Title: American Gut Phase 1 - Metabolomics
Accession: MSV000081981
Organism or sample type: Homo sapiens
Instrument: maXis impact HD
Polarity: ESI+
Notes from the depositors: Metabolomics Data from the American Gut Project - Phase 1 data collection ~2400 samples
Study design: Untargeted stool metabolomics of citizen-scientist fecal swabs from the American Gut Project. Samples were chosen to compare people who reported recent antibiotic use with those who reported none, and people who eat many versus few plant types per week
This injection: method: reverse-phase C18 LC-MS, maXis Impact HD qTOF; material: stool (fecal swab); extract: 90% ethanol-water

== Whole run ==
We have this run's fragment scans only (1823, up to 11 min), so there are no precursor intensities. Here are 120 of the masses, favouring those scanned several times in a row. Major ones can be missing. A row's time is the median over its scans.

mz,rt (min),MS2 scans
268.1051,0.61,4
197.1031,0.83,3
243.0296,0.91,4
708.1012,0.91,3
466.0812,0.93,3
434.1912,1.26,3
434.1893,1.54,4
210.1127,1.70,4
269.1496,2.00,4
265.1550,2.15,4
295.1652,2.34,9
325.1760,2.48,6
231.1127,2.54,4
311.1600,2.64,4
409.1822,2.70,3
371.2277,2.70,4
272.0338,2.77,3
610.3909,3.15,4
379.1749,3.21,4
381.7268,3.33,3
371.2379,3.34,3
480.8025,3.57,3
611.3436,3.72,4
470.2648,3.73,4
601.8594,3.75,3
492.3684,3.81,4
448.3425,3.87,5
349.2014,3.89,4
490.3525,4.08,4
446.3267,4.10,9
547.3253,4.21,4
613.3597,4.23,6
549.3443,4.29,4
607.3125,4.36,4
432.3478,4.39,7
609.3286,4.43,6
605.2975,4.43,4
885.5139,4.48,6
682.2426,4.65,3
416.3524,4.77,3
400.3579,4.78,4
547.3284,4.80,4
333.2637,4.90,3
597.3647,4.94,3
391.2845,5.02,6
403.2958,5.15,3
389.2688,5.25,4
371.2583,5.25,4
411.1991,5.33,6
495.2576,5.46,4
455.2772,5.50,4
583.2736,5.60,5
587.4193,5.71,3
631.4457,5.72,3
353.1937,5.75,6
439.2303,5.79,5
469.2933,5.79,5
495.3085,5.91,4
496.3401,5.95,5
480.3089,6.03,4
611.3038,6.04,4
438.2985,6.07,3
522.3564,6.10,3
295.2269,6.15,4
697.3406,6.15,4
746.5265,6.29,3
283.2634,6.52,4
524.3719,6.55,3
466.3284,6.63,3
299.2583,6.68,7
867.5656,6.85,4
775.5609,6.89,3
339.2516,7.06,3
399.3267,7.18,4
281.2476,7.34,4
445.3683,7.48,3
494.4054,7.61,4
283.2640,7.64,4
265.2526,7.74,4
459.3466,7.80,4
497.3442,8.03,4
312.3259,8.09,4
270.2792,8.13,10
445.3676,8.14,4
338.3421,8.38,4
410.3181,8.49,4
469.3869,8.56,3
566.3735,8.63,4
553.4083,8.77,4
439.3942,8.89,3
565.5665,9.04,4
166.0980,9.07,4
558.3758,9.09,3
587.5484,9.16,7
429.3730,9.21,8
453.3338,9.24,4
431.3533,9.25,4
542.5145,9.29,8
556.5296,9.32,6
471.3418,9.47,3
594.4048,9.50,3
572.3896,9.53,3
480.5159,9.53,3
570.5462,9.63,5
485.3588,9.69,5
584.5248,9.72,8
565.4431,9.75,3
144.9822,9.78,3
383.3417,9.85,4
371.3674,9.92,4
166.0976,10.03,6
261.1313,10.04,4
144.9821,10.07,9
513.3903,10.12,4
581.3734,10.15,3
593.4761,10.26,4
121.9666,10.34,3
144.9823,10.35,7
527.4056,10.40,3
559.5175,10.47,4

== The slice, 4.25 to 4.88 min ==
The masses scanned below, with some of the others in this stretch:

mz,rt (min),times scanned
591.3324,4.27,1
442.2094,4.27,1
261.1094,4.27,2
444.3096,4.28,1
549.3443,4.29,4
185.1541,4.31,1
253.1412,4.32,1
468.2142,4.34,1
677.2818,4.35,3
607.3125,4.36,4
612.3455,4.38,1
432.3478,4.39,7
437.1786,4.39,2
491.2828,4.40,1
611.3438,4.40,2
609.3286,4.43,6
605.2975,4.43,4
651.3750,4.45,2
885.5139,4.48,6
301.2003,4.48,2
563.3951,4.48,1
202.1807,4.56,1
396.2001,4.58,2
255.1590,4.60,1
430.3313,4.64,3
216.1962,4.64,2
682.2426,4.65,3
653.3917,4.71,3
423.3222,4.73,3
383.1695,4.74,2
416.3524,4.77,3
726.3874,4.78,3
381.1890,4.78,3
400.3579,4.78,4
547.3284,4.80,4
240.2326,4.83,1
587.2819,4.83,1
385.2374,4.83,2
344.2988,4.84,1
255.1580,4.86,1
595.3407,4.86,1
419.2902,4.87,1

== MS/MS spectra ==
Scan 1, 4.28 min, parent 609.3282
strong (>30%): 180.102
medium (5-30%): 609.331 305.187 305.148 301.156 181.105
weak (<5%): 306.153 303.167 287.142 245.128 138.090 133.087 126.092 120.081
Ion formula probably C33H45N4O7+. (p = 0.79). Likely class: Tetrapyrroles and derivatives.
Annotated peaks:
609.331 C33H45N4O7+ (precursor)
305.187 C17H25N2O3+
245.128 C14H17N2O2+
180.102 C10H14NO2+
Possible structures for C33H44N4O7 [M+H]+ (probability):
CCC1=C(C)C(Cc2[nH]c(Cc3[nH]c(CC4NC(=O)C(C)=C4CCO)c(C)c3CCC(=O)O)c(CCC(=O)O)c2C)NC1=O: 13%
something else: 87%

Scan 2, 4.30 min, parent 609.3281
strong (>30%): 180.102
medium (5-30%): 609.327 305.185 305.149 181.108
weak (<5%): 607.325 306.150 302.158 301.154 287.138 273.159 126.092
Ion formula probably C33H45N4O7+. (p = 0.79). Likely class: Tetrapyrroles and derivatives.
Annotated peaks:
305.185 C17H25N2O3+
305.149 C16H21N2O4+
180.102 C10H14NO2+

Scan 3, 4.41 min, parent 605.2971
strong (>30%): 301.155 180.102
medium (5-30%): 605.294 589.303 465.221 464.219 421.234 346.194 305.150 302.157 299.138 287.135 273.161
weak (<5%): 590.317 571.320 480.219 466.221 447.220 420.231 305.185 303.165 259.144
Likely formula C33H40N4O7 ([M+H]+, ion C33H41N4O7+). (p = 0.87). Likely class: Tetrapyrroles and derivatives.
Annotated peaks:
605.294 C33H41N4O7+ (precursor)
464.219 C26H30N3O5+
421.234 C22H33N2O6+
305.150 C16H21N2O4+
301.155 C17H21N2O3+
287.135 C11H19N4O5+
259.144 C15H19N2O2+
180.102 C10H14NO2+

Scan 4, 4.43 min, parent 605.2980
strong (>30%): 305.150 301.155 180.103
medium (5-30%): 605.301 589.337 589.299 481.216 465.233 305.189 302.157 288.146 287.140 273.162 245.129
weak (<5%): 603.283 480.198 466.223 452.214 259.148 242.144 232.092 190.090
Ion formula probably C33H41N4O7+. (p = 0.83). Likely class: Tetrapyrroles and derivatives.
Annotated peaks:
605.301 C33H41N4O7+ (precursor)
466.223 C27H32NO6+
305.189 C20H23N3+•
305.150 C16H21N2O4+
301.155 C17H21N2O3+
287.140 C16H19N2O3+
259.148 C20H19+
245.129 C14H17N2O2+
180.103 C10H14NO2+

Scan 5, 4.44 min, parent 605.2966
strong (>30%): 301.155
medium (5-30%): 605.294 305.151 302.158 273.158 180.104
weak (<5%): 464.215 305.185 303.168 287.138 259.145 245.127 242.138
Likely formula C33H40N4O7 ([M+H]+, ion C33H41N4O7+). (p = 0.93). Likely class: Tetrapyrroles and derivatives.
Annotated peaks:
605.294 C33H41N4O7+ (precursor)
305.151 C16H21N2O4+
301.155 C17H21N2O3+

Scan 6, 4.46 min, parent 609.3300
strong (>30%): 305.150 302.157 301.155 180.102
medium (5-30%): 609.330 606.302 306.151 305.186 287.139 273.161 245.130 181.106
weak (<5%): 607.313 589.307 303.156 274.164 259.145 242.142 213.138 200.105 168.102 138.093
Likely formula C33H44N4O7 ([M+H]+, ion C33H45N4O7+). (p = 0.90). Likely class: Tetrapyrroles and derivatives. This scan alone may not settle the call.
Annotated peaks:
609.330 C33H45N4O7+ (precursor)
305.186 C17H25N2O3+
305.150 C16H21N2O4+
301.155 C17H21N2O3+
287.139 C16H19N2O3+
245.130 C14H17N2O2+
180.102 C10H14NO2+

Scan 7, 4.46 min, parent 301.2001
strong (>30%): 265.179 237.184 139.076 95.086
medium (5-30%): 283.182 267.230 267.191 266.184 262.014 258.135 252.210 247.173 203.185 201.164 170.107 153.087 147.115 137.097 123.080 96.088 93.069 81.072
Ion formula probably C16H29O5+. This scan alone may not settle the call.

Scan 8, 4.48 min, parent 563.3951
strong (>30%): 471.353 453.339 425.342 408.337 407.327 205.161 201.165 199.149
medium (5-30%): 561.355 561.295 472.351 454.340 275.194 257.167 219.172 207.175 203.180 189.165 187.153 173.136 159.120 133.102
Ion formula probably C33H55O7+. Much of the strong signal is not assigned to this ion.

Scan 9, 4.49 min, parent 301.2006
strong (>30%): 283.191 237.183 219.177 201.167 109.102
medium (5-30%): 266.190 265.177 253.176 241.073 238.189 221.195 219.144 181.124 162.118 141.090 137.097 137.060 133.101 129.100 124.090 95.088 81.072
Ion formula probably C16H29O5+.

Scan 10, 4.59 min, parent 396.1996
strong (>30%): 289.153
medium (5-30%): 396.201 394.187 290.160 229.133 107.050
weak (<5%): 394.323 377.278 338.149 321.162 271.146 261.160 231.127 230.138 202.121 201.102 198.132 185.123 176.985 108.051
Ion formula probably C18H31NNaO7+. This ion alone may not settle the call.

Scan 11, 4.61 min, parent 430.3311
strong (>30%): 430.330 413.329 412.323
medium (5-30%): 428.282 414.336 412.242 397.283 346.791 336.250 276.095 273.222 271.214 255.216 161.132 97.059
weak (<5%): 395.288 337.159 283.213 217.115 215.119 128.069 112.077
Ion formula C27H44NO3+; adduct and structure open. (p = 0.96).
Annotated peaks:
430.330 C27H44NO3+ (precursor)
413.329 C27H43NO2+•
412.323 C27H42NO2+ (loss of H2O)
273.222 C19H29O+
161.132 C12H17+
112.077 C6H10NO+

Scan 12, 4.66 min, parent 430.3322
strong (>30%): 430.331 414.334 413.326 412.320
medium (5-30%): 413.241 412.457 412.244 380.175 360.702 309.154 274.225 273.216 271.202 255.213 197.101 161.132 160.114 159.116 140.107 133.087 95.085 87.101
Ion formula C27H44NO3+; adduct and structure open.

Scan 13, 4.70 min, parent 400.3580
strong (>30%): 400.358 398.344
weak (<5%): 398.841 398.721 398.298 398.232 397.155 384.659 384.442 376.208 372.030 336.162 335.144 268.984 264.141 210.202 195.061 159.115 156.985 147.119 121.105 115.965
Ion formula C27H46NO+; adduct and structure open. This scan alone may not settle the call.

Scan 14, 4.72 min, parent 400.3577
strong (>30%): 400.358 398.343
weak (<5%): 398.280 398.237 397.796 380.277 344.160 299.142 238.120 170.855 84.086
Ion formula C27H46NO+; adduct and structure open. This scan alone may not settle the call.

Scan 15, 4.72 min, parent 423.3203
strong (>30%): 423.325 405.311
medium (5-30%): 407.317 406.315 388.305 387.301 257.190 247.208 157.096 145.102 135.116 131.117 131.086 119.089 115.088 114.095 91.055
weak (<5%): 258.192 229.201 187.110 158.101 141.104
Formula candidates: C24H43N2O4+, score 0.67. Top candidate: [M+H]+ of C24H42N2O4. If C24H43N2O4+: fragments: 405.311 C24H41N2O3+, 387.301 C24H39N2O2+, 157.096 C7H13N2O2+, 145.102 C11H13+, 135.116 C10H15+, 131.117 C6H15N2O+, 131.086 C10H11+, 115.088 C5H11N2O+, 91.055 C7H7+.

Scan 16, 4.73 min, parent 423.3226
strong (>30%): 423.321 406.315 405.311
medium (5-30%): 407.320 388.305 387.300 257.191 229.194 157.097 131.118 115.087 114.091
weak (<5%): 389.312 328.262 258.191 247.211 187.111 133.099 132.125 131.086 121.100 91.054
Likely formula C24H42N2O4 ([M+H]+, ion C24H43N2O4+). (p = 0.85).
Annotated peaks:
423.321 C24H43N2O4+ (precursor)
405.311 C24H41N2O3+ (loss of H2O)
387.300 C24H39N2O2+ (loss of 2 H2O)
229.194 C17H25+
187.111 C13H15O+
157.097 C7H13N2O2+
131.118 C6H15N2O+
115.087 C5H11N2O+
114.091 C6H12NO+

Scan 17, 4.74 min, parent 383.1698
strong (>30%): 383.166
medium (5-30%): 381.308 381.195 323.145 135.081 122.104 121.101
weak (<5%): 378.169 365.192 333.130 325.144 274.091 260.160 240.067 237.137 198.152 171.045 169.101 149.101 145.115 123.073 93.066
Fragments with one fitting formula: 121.101 C9H13+.

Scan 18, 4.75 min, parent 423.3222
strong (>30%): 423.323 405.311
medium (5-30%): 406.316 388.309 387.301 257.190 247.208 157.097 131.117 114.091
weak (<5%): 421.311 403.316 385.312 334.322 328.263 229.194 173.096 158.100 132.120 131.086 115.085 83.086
Likely formula C24H42N2O4 ([M+H]+, ion C24H43N2O4+). (p = 0.85).
Annotated peaks:
423.323 C24H43N2O4+ (precursor)
405.311 C24H41N2O3+ (loss of H2O)
388.309 C24H40N2O2+•
387.301 C24H39N2O2+ (loss of 2 H2O)
157.097 C7H13N2O2+
131.117 C6H15N2O+
114.091 C6H12NO+

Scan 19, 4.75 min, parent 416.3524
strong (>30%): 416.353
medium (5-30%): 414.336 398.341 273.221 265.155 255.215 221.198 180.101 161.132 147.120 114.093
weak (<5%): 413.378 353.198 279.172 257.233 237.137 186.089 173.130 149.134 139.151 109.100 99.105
Tentatively Tomatidine, CC1CCC2(NC1)OC1CC3C4CCC5CC(O)CCC5(C)C4CCC3(C)C1C2C (C27H45NO2, [M+H]+).

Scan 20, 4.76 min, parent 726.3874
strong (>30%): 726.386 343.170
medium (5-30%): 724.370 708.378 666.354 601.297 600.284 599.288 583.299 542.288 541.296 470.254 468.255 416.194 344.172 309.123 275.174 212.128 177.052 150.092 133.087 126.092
Losses from the precursor: H2O to 708.378. Fragments with one fitting formula: 150.092 C9H12NO+, 126.092 C7H12NO+.

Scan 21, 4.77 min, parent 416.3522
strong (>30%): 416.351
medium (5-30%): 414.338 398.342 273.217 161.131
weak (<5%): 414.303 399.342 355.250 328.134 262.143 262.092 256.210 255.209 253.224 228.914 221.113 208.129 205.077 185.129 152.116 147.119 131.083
Ion formula C27H46NO2+; adduct and structure open.

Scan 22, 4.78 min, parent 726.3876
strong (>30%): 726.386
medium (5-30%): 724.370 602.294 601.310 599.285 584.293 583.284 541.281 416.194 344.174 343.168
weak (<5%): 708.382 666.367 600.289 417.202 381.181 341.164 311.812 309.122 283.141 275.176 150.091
Losses from the precursor: C2H4O2 to 666.367. Fragments with one fitting formula: 150.091 C9H12NO+.

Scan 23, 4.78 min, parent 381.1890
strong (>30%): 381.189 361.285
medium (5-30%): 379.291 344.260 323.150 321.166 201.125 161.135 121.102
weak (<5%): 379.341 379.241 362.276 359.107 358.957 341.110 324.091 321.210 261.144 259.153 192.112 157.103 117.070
Ion formula probably C18H30NaO7+. This scan alone may not settle the call.

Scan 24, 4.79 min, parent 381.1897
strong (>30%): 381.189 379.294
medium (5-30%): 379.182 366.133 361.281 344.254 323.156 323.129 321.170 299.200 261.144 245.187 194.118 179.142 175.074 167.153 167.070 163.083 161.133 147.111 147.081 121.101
Ion formula probably C18H30NaO7+. This scan alone may not settle the call.

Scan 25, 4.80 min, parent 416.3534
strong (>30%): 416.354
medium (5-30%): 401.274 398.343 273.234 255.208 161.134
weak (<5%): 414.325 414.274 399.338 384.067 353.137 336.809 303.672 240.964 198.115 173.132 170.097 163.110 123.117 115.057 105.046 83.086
Ion formula C27H46NO2+; adduct and structure open. This scan alone may not settle the call.

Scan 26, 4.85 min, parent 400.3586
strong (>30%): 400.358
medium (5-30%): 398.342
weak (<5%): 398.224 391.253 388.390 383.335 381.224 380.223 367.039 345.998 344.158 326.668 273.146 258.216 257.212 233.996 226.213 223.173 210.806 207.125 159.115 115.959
Ion formula probably C27H46NO+. This scan alone may not settle the call.

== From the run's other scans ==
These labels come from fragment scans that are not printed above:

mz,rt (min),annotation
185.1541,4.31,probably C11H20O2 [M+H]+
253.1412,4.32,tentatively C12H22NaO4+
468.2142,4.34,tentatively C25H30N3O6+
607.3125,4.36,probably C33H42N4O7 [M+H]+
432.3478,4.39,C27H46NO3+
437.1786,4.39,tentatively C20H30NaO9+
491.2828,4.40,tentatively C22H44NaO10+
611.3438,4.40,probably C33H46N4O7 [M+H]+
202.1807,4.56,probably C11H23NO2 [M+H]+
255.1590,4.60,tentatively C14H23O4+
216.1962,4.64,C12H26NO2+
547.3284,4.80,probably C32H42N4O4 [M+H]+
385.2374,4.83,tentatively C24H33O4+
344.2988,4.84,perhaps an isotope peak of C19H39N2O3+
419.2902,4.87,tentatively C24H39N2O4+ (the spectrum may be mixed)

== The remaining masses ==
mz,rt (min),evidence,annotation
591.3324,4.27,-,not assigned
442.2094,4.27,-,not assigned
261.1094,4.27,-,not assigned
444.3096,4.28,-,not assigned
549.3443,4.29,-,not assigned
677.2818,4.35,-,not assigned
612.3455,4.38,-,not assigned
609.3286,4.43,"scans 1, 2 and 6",probably C33H44N4O7 [M+H]+
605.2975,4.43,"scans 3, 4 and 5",probably C33H40N4O7 [M+H]+
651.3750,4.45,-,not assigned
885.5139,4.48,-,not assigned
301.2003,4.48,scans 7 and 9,tentatively C16H29O5+
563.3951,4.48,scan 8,tentatively C33H55O7+ (the spectrum may be mixed)
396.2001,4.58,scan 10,tentatively C18H31NNaO7+
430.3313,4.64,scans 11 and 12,C27H44NO3+
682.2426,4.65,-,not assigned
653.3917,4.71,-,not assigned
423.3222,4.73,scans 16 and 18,probably C24H42N2O4 [M+H]+
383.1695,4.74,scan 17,not assigned
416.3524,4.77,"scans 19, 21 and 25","tentatively Tomatidine, C27H45NO2 [M+H]+"
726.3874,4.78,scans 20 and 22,not assigned
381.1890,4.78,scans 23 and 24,tentatively C18H30NaO7+
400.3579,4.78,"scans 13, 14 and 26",probably C27H46NO+
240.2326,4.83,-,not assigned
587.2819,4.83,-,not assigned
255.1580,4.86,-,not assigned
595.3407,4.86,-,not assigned